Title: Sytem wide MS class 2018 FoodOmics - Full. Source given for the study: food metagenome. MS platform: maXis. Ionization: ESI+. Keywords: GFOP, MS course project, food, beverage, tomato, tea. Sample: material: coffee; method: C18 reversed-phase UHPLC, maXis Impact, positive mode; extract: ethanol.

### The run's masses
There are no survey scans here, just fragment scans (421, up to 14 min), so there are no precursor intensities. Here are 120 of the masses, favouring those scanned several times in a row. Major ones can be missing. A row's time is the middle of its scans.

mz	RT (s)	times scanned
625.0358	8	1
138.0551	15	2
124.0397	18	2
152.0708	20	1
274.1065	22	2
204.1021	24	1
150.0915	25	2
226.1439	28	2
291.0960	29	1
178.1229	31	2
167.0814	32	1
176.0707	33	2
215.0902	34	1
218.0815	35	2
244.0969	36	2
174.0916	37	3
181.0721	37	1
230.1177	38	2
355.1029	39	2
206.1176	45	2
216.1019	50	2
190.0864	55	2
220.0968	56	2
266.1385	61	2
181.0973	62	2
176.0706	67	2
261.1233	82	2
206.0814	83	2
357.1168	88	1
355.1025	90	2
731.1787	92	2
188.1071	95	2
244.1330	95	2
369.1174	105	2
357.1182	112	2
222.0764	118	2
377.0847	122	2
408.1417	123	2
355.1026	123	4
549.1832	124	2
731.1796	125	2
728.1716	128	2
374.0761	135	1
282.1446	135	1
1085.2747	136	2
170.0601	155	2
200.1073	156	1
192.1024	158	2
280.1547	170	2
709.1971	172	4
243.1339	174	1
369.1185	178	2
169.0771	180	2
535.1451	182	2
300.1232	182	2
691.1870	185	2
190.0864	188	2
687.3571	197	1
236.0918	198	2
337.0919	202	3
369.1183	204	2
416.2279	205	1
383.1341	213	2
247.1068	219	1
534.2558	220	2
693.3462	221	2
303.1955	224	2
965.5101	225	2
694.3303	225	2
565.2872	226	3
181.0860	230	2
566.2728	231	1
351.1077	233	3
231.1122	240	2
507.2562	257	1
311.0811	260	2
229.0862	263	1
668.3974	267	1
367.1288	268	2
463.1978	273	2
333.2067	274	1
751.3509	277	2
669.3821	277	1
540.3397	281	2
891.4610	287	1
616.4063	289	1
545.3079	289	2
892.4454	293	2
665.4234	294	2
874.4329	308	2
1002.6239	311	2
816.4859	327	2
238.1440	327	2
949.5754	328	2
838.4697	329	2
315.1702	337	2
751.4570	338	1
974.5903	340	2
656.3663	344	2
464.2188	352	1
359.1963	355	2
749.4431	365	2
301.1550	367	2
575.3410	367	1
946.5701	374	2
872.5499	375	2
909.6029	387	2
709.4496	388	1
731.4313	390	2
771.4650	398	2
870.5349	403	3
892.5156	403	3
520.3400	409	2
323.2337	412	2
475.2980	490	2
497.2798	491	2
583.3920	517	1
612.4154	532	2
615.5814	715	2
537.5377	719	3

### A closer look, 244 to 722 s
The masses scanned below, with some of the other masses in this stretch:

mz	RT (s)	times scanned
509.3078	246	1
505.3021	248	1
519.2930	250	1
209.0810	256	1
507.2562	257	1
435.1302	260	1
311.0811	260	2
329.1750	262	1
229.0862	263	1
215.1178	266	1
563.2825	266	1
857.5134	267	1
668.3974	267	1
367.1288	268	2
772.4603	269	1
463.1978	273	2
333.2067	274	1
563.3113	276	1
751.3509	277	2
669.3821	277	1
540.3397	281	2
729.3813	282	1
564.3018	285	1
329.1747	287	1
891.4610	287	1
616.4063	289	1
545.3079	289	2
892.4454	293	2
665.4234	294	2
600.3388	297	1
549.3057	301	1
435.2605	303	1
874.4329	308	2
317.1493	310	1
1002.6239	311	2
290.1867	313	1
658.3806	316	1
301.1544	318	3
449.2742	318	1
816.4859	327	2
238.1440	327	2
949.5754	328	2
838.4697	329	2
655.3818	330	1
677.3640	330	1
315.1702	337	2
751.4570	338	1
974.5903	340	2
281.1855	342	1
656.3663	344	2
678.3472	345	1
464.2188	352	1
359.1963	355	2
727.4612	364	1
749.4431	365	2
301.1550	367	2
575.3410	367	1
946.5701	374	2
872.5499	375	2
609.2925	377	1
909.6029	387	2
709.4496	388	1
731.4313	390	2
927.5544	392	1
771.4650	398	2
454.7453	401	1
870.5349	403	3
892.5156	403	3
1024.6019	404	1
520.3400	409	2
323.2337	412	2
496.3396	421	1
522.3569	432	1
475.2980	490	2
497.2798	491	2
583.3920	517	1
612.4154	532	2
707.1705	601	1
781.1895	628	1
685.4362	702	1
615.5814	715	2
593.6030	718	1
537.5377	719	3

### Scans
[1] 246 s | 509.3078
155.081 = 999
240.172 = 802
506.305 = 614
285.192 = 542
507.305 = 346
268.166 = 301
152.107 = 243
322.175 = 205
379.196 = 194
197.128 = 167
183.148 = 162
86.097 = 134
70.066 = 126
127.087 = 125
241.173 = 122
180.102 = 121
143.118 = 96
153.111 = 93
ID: By mass alone: 155.081 C7H11N2O2+, 152.107 C9H14NO+, 143.118 C7H15N2O+, 127.087 C6H11N2O+.

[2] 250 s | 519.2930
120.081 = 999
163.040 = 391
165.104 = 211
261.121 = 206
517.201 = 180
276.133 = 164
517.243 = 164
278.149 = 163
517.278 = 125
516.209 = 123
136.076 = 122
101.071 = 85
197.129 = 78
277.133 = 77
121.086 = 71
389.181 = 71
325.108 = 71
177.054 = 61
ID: Tentative composition C25H39N6O6+. Confidence 0.77.
Peak assignments:
- 101.071 C4H9N2O+
- 120.081 C8H10N+
- 136.076 C8H10NO+
- 163.040 C9H7O3+
- 177.054 C10H9O3+
- 197.129 C10H17N2O2+
- 276.133 C12H16N6O2+•
- 278.149 C14H20N3O3+

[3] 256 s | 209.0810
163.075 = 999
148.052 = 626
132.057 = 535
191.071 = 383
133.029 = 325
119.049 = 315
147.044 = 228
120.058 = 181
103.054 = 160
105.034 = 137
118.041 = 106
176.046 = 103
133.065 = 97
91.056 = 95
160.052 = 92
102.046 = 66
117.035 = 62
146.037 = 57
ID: Level 2: 3,4-Dimethoxycinnamic acid | C11H12O4 | [M+H]+ | O=C(O)C=Cc1ccc(OC)c(OC)c1. Belongs to Phenylpropanoids and polyketides / Cinnamic acids and derivatives.
Peak assignments:
- 103.054 C8H7+
- 105.034 C7H5O+
- 117.035 C8H5O+ (C3H8O3 lost)
- 118.041 C8H6O+•
- 119.049 C8H7O+ (C3H6O3 lost)
- 120.058 C8H8O+•
- 132.057 C9H8O+•
- 133.029 C8H5O2+ (C3H8O2 lost)
- 133.065 C9H9O+ (C2H4O3 lost)
- 147.044 C9H7O2+ coumaroyl acylium
- 148.052 C9H8O2+•
- 163.075 C10H11O2+ (CH2O2 lost)
- 176.046 C10H8O3+•
- 191.071 C11H11O3+ (H2O lost)

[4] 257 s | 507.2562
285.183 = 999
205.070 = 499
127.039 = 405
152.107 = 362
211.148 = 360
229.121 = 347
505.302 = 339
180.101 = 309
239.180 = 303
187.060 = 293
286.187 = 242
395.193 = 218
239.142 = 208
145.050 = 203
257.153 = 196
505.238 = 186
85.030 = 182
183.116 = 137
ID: By mass alone: 145.050 C6H9O4+, 127.039 C6H7O3+.

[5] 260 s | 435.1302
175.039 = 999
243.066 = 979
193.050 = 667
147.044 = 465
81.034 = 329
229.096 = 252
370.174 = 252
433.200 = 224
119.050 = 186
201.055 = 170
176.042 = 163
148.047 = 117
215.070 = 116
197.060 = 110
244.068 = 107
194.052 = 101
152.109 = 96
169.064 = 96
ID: By mass alone: 81.034 C5H5O+.

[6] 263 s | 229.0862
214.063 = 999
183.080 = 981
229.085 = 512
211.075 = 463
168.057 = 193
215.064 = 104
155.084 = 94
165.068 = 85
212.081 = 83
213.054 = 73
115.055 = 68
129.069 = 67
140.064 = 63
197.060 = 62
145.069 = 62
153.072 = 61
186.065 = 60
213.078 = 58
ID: C14H13O3+; most likely C14H12O3 as [M+H]+. No structure assigned. Confidence 0.97.
Candidates for C14H12O3 [M+H]+, with the chance of each:
- Pannarol, Cc1cc(O)c2c(c1)oc1cc(O)cc(C)c12, p=0.27
- 3,7-dimethyldibenzofuran-1,9-diol, Cc1cc(O)c2c(c1)oc1cc(C)cc(O)c12, p=0.06
- 3,7-dihydroxy-1,9-dimethyldibenzofuran, Cc1cc(O)cc2oc3cc(O)cc(C)c3c12, p=0.05
- 9-methylfluorene-2,7,9-triol, CC1(O)c2cc(O)ccc2-c2ccc(O)cc21, p=0.05
- none of these, p=0.57
Peak assignments:
- 115.055 C9H7+
- 168.057 C12H8O+•
- 183.080 C13H11O+ (CH2O2 lost)
- 197.060 C13H9O2+ (CH4O lost)
- 211.075 C14H11O2+ (H2O lost)
- 213.054 C13H9O3+ (CH4 lost)
- 214.063 C13H10O3+•
- 229.085 C14H13O3+ (precursor)

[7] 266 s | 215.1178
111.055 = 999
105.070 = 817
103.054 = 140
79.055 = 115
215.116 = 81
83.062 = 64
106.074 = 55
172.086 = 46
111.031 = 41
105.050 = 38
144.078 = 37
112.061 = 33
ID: C13H15N2O+; most likely C13H14N2O as [M+H]+. No structure assigned. Confidence 0.95.
Peak assignments:
- 79.055 C6H7+
- 103.054 C8H7+
- 105.070 C8H9+
- 111.055 C5H7N2O+
- 215.116 C13H15N2O+ (precursor)

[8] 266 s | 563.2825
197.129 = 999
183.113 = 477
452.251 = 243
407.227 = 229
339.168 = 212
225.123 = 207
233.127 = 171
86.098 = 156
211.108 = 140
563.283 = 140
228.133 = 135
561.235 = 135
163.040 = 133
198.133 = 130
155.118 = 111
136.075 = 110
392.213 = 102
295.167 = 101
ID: Ranked ion formulas (unconfirmed): C26H39N6O8+, score 0.09. By mass alone: 155.118 C8H15N2O+.

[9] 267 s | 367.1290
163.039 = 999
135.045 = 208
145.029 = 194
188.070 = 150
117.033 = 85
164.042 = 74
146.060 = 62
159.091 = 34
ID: Level 2: N-Caffeoyltryptophan | C20H18N2O5 | [M+H]+ | O=C(C=Cc1ccc(O)c(O)c1)NC(Cc1c[nH]c2ccccc12)C(=O)O. Class: Organic acids and derivatives / Carboxylic acids and derivatives.
Peak assignments:
- 117.033 C8H5O+
- 135.045 C8H7O2+
- 145.029 C9H5O2+
- 146.060 C9H8NO+
- 159.091 C10H11N2+ tryptophan immonium
- 163.039 C9H7O3+ caffeoyl acylium
- 188.070 C11H10NO2+

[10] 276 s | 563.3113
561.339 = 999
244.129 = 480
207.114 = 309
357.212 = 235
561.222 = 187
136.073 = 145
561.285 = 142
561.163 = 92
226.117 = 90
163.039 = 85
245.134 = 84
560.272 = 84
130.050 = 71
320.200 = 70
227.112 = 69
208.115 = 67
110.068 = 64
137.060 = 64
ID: By mass alone: 130.050 C5H8NO3+.

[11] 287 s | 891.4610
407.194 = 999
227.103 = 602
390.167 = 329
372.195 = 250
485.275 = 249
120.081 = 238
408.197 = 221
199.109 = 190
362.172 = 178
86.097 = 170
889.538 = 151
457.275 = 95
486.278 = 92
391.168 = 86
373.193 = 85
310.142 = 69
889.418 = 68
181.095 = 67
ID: By mass alone: 120.081 C8H10N+, 86.097 C5H12N+. Commonly read as 120.081 (phenylalanine immonium), 86.097 (leucine or isoleucine immonium), though other structures fit.

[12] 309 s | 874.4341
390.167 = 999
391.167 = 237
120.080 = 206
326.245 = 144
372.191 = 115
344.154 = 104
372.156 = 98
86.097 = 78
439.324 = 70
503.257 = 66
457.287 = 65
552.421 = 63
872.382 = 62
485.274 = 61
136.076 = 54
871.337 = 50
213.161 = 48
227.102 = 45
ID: By mass alone: 136.076 C8H10NO+, 120.080 C8H10N+. Commonly read as 120.080 (phenylalanine immonium), though other structures fit.

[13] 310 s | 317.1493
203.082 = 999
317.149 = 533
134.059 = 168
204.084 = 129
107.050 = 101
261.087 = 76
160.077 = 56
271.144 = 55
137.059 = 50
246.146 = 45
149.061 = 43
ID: Ranked ion formulas (unconfirmed): C17H21N2O4+, score 0.79. Top candidate: [M+H]+ of C17H20N2O4. Under C17H21N2O4+: fragments: 271.144 C16H19N2O2+, 261.087 C13H13N2O4+, 203.082 C11H11N2O2+, 160.077 C10H10NO+, 149.061 C9H9O2+, 134.059 C8H8NO+, 107.050 C7H7O+.

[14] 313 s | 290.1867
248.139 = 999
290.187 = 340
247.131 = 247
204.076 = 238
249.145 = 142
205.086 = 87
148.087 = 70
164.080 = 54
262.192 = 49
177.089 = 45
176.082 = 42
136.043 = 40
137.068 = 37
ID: C16H24N3O2+; most likely C16H23N3O2 as [M+H]+. No structure assigned. Confidence 0.89.
Peak assignments:
- 148.087 C8H10N3+
- 176.082 C9H10N3O+
- 204.076 C10H10N3O2+ (C6H14 lost)
- 247.131 C13H17N3O2+•
- 248.139 C13H18N3O2+ (C3H6 lost)
- 262.192 C15H24N3O+ (CO lost)
- 290.187 C16H24N3O2+ (precursor)

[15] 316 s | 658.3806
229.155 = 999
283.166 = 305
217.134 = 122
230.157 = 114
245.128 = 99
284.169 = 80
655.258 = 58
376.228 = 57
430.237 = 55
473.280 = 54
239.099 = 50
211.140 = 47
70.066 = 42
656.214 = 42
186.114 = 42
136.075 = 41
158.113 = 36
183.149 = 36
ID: C34H52N5O8+; most likely C34H51N5O8 as [M+H]+. No structure assigned. Confidence 0.73.
Peak assignments:
- 186.114 C9H16NO3+
- 211.140 C6H19N4O4+
- 217.134 C13H17N2O+
- 229.155 C11H21N2O3+
- 239.099 C6H15N4O6+
- 245.128 C14H17N2O2+
- 283.166 C14H23N2O4+
- 376.228 C25H30NO2+

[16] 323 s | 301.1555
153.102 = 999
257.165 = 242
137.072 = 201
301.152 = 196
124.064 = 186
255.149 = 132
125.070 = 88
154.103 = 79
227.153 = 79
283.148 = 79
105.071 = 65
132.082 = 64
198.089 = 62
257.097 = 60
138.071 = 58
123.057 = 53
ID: Tentative composition C17H21N2O3+. Confidence 0.66.
Peak assignments:
- 124.064 C6H8N2O+•
- 132.082 C9H10N+
- 137.072 C7H9N2O+
- 153.102 C8H13N2O+
- 255.149 C16H19N2O+ (CH2O2 lost)
- 257.165 C16H21N2O+ (CO2 lost)
- 301.152 C17H21N2O3+ (precursor)

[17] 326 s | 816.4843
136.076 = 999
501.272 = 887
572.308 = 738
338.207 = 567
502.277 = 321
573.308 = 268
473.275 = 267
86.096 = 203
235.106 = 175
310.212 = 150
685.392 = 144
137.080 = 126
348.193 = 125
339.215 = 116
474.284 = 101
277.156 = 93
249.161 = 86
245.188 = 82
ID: C41H66N7O10+; most likely C41H65N7O10 as [M+H]+. No structure assigned. Confidence 0.75.
Peak assignments:
- 86.096 C5H12N+
- 136.076 C8H10NO+
- 235.106 C10H13N5O2+•
- 249.161 C14H21N2O2+
- 277.156 C15H21N2O3+
- 310.212 C14H26N6O2+•
- 338.207 C17H28N3O4+
- 339.215 C15H27N6O3+
- 474.284 C23H36N7O4+
- 501.272 C26H37N4O6+
- 572.308 C29H42N5O7+
- 573.308 C32H45O9+
- 685.392 C35H53N6O8+

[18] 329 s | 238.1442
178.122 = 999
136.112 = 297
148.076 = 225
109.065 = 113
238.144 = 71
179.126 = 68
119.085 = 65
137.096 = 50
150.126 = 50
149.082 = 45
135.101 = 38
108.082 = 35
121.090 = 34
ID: C13H20NO3+; most likely C13H19NO3 as [M+H]+. No structure assigned. Confidence 0.86.
Peak assignments:
- 109.065 C7H9O+
- 119.085 C9H11+
- 136.112 C9H14N+
- 137.096 C9H13O+
- 148.076 C9H10NO+ (C4H10O2 lost)
- 178.122 C11H16NO+ (C2H4O2 lost)
- 238.144 C13H20NO3+ (precursor)

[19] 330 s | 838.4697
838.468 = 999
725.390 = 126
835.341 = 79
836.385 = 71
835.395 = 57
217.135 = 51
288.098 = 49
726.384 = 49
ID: Elutes with scan 17, and together they fit one molecule, C41H65N7O10, as [M+H]+ there and [M+Na]+ here. The ion is then C41H65N7NaO10+.

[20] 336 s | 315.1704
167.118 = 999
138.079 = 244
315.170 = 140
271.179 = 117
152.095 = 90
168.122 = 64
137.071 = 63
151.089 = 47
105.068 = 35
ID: Tentative composition C18H23N2O3+. Confidence 0.59.
Peak assignments:
- 137.071 C7H9N2O+
- 138.079 C7H10N2O+•
- 167.118 C9H15N2O+
- 315.170 C18H23N2O3+ (precursor)

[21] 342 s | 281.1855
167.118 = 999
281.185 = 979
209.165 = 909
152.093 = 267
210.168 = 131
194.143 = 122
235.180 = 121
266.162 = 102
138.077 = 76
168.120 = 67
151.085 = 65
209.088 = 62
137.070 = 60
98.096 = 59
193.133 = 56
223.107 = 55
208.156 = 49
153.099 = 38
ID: C15H25N2O3+; most likely C15H24N2O3 as [M+H]+. No structure assigned. Confidence 0.85.
Peak assignments:
- 98.096 C6H12N+
- 137.070 C7H9N2O+
- 167.118 C9H15N2O+
- 209.165 C12H21N2O+ (C3H4O2 lost)
- 223.107 C11H15N2O3+ (C4H10 lost)
- 266.162 C14H22N2O3+•
- 281.185 C15H25N2O3+ (precursor)

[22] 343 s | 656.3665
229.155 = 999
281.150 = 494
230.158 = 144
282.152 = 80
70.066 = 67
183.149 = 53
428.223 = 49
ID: Tentative composition C34H50N5O8+. Confidence 0.61.
Peak assignments:
- 183.149 C10H19N2O+
- 229.155 C11H21N2O3+
- 281.150 C14H21N2O4+

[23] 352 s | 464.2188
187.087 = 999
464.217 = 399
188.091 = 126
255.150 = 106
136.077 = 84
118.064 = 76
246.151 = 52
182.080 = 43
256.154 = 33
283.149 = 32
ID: C26H30N3O5+; most likely C26H29N3O5 as [M+H]+. No structure assigned. Confidence 0.71. Likely class: Carboxylic acids and derivatives.
Peak assignments:
- 182.080 C9H12NO3+
- 187.087 C11H11N2O+
- 255.150 C16H19N2O+
- 464.217 C26H30N3O5+ (precursor)

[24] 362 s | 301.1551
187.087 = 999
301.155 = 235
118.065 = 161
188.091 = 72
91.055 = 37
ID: C17H21N2O3+; most likely C17H20N2O3 as [M+H]+. No structure assigned. Confidence 0.74.
Peak assignments:
- 118.065 C8H8N+
- 187.087 C11H11N2O+
- 301.155 C17H21N2O3+ (precursor)

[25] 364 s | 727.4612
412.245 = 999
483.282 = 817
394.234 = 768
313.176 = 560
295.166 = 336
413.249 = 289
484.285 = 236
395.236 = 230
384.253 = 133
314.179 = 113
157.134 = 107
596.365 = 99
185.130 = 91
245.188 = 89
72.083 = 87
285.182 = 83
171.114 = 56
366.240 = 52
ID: By mass alone: 171.114 C8H15N2O2+, 157.134 C8H17N2O+.

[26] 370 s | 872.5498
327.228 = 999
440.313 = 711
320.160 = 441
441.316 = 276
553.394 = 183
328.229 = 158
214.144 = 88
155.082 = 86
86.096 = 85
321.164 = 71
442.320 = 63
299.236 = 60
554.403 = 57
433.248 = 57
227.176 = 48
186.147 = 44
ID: C45H74N7O10+; most likely C45H73N7O10 as [M+H]+. No structure assigned. Confidence 0.80. Likely class: Carboxylic acids and derivatives.
Peak assignments:
- 86.096 C5H12N+
- 155.082 C7H11N2O2+
- 214.144 C11H20NO3+
- 227.176 C12H23N2O2+
- 320.160 C16H22N3O4+
- 327.228 C17H31N2O4+
- 433.248 C27H33N2O3+

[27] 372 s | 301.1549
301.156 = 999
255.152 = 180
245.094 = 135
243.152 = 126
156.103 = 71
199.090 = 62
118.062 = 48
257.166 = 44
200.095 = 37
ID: Tentative composition C17H21N2O3+. A better scan would help confirm this.

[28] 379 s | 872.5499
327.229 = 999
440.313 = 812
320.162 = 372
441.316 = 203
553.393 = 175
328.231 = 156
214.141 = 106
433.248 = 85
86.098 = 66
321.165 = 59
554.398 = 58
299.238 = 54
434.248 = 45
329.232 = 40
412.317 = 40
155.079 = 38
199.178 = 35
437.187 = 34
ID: C45H74N7O10+; most likely C45H73N7O10 as [M+H]+. No structure assigned. Confidence 0.80. Likely class: Carboxylic acids and derivatives.
Peak assignments:
- 214.141 C7H16N7O+
- 299.238 C21H31O+
- 320.162 C17H18N7+
- 433.248 C27H33N2O3+
- 434.248 C31H32NO+

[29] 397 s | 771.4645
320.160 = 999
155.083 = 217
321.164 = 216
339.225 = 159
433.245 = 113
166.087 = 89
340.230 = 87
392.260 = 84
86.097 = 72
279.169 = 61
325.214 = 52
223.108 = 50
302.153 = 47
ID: Tentative composition C40H63N6O9+. Confidence 0.60.
Peak assignments:
- 86.097 C5H12N+
- 166.087 C9H12NO2+
- 223.108 C11H15N2O3+
- 320.160 C16H22N3O4+
- 325.214 C18H25N6+

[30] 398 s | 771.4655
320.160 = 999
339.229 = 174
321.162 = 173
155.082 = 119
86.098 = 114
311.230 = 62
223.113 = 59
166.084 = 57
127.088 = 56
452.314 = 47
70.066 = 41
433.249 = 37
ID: Tentative composition C40H63N6O9+. Confidence 0.60.
Peak assignments:
- 70.066 C4H8N+
- 155.082 C7H11N2O2+
- 223.113 C16H15O+
- 311.230 C12H31N4O5+
- 320.160 C16H22N3O4+

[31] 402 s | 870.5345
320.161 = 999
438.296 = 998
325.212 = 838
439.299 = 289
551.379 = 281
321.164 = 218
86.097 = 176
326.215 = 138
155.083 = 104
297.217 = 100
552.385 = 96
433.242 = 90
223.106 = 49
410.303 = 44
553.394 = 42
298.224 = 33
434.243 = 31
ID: Tentative composition C45H72N7O10+. Confidence 0.64.
Peak assignments:
- 86.097 C5H12N+
- 297.217 C16H29N2O3+
- 320.161 C16H22N3O4+
- 325.212 C17H29N2O4+
- 433.242 C17H33N6O7+
- 438.296 C23H40N3O5+

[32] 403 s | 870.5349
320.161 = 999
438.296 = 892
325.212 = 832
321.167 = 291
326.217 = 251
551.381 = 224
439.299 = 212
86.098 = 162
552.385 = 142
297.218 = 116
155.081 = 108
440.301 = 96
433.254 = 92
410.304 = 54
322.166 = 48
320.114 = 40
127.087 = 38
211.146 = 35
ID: Tentative composition C45H72N7O10+. Confidence 0.64.
Peak assignments:
- 155.081 C5H9N5O+•
- 297.218 C16H29N2O3+
- 320.161 C16H22N3O4+
- 325.212 C17H29N2O4+
- 410.304 C23H36N7+
- 438.296 C23H40N3O5+

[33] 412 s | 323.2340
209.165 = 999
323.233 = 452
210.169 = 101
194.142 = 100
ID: Tentative composition C18H31N2O3+. Confidence 0.64.
Peak assignments:
- 194.142 C11H18N2O+•
- 209.165 C12H21N2O+
- 323.233 C18H31N2O3+ (precursor)

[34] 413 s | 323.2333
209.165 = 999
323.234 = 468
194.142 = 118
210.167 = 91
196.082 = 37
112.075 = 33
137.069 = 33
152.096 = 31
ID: Tentative composition C18H31N2O3+. Confidence 0.64.
Peak assignments:
- 194.142 C11H18N2O+•
- 209.165 C12H21N2O+
- 323.234 C18H31N2O3+ (precursor)

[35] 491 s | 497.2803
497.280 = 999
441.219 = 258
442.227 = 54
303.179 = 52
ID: The ion is C28H43NaO4P+. Another ion of the same compound would help confirm this.

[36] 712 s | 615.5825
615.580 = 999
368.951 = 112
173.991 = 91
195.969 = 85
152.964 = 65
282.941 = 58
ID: Reads as inorganic or metal-containing ion. Confidence 0.80.

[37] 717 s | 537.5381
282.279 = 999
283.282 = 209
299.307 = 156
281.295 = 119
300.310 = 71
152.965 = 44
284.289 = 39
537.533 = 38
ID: Tentatively N-[2-(hexadecanoylamino)ethyl]hexadecanamide, CCCCCCCCCCCCCCCC(=O)NCCNC(=O)CCCCCCCCCCCCCCC or a related isomer (C34H68N2O2, [M+H]+). Confidence 0.68. Likely class: Fatty Acyls.
Peak assignments:
- 281.295 C18H37N2+
- 282.279 C18H36NO+
- 537.533 C34H69N2O2+ (precursor)

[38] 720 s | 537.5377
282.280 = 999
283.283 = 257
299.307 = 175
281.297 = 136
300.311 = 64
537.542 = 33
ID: Tentatively N-[2-(hexadecanoylamino)ethyl]hexadecanamide, CCCCCCCCCCCCCCCC(=O)NCCNC(=O)CCCCCCCCCCCCCCC or a related isomer (C34H68N2O2, [M+H]+). Confidence 0.68. Likely class: Fatty Acyls.
Peak assignments:
- 282.280 C18H36NO+
- 299.307 C18H39N2O+
- 537.542 C34H69N2O2+ (precursor)

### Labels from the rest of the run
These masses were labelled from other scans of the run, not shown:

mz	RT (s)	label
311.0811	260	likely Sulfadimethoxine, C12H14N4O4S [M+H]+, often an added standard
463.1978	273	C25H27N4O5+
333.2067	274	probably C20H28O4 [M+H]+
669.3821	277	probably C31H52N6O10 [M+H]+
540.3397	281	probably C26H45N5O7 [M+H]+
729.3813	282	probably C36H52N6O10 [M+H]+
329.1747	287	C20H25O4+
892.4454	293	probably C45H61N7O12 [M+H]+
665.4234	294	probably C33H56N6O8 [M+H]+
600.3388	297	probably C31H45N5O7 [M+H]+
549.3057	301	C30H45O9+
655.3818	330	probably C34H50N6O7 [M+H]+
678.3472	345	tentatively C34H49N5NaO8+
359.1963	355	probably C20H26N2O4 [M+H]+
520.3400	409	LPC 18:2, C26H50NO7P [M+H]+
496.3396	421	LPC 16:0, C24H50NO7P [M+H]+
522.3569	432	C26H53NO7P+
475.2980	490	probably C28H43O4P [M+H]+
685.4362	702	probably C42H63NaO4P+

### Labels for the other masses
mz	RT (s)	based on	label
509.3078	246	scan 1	unknown
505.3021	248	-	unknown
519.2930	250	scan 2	tentatively C25H39N6O6+
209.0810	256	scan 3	putatively 3,4-Dimethoxycinnamic acid, C11H12O4 [M+H]+
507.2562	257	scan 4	unknown
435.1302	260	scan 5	unknown
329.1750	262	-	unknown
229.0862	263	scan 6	probably C14H12O3 [M+H]+
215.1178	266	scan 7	probably C13H14N2O [M+H]+
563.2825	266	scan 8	unknown
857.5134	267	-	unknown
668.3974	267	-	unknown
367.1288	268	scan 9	putatively N-Caffeoyltryptophan, C20H18N2O5 [M+H]+
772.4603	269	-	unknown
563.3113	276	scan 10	unknown
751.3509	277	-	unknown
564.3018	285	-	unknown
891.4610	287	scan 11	unknown
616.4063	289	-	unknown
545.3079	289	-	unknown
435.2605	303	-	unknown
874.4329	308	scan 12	unknown
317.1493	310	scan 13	unknown
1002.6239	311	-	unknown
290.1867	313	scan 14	probably C16H23N3O2 [M+H]+
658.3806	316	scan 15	probably C34H51N5O8 [M+H]+
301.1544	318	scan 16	tentatively C17H21N2O3+
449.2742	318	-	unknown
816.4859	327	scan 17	probably C41H65N7O10 [M+H]+
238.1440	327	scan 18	probably C13H19NO3 [M+H]+
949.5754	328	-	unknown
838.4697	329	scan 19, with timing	probably [M+Na]+ of the molecule that gives 816.4859 (C41H65N7O10)
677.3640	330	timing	probably [M+Na]+ of the molecule that gives 655.3818 (C34H50N6O7)
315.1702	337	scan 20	tentatively C18H23N2O3+
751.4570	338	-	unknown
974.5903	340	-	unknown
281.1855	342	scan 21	probably C15H24N2O3 [M+H]+
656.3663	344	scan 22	tentatively C34H50N5O8+
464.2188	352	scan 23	probably C26H29N3O5 [M+H]+
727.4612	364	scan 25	unknown
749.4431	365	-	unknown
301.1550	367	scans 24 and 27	probably C17H20N2O3 [M+H]+
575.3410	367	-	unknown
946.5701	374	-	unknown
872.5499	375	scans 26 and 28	probably C45H73N7O10 [M+H]+
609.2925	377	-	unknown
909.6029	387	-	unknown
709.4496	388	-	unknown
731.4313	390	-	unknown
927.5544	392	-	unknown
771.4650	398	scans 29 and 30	tentatively C40H63N6O9+
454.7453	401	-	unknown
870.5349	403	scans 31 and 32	tentatively C45H72N7O10+
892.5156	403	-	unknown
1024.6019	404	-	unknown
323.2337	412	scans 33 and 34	tentatively C18H31N2O3+
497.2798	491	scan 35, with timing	probably [M+Na]+ of the molecule that gives 475.2980 (C28H43O4P)
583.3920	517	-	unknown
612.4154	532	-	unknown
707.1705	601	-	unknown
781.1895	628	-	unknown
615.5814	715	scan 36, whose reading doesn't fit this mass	unknown
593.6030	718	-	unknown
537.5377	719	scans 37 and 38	tentatively N-[2-(hexadecanoylamino)ethyl]hexadecanamide or an isomer, C34H68N2O2 [M+H]+, usually a lab contaminant

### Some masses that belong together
- At 327 s, 2 masses probably come from one molecule, C41H65N7O10: 816.4859 [M+H]+ and 838.4697 [M+Na]+.
- At 330 s, 2 masses probably come from one molecule, C34H50N6O7: 655.3818 [M+H]+ and 677.3640 [M+Na]+.
- At 490 s, 2 masses probably come from one molecule, C28H43O4P: 475.2980 [M+H]+ and 497.2798 [M+Na]+.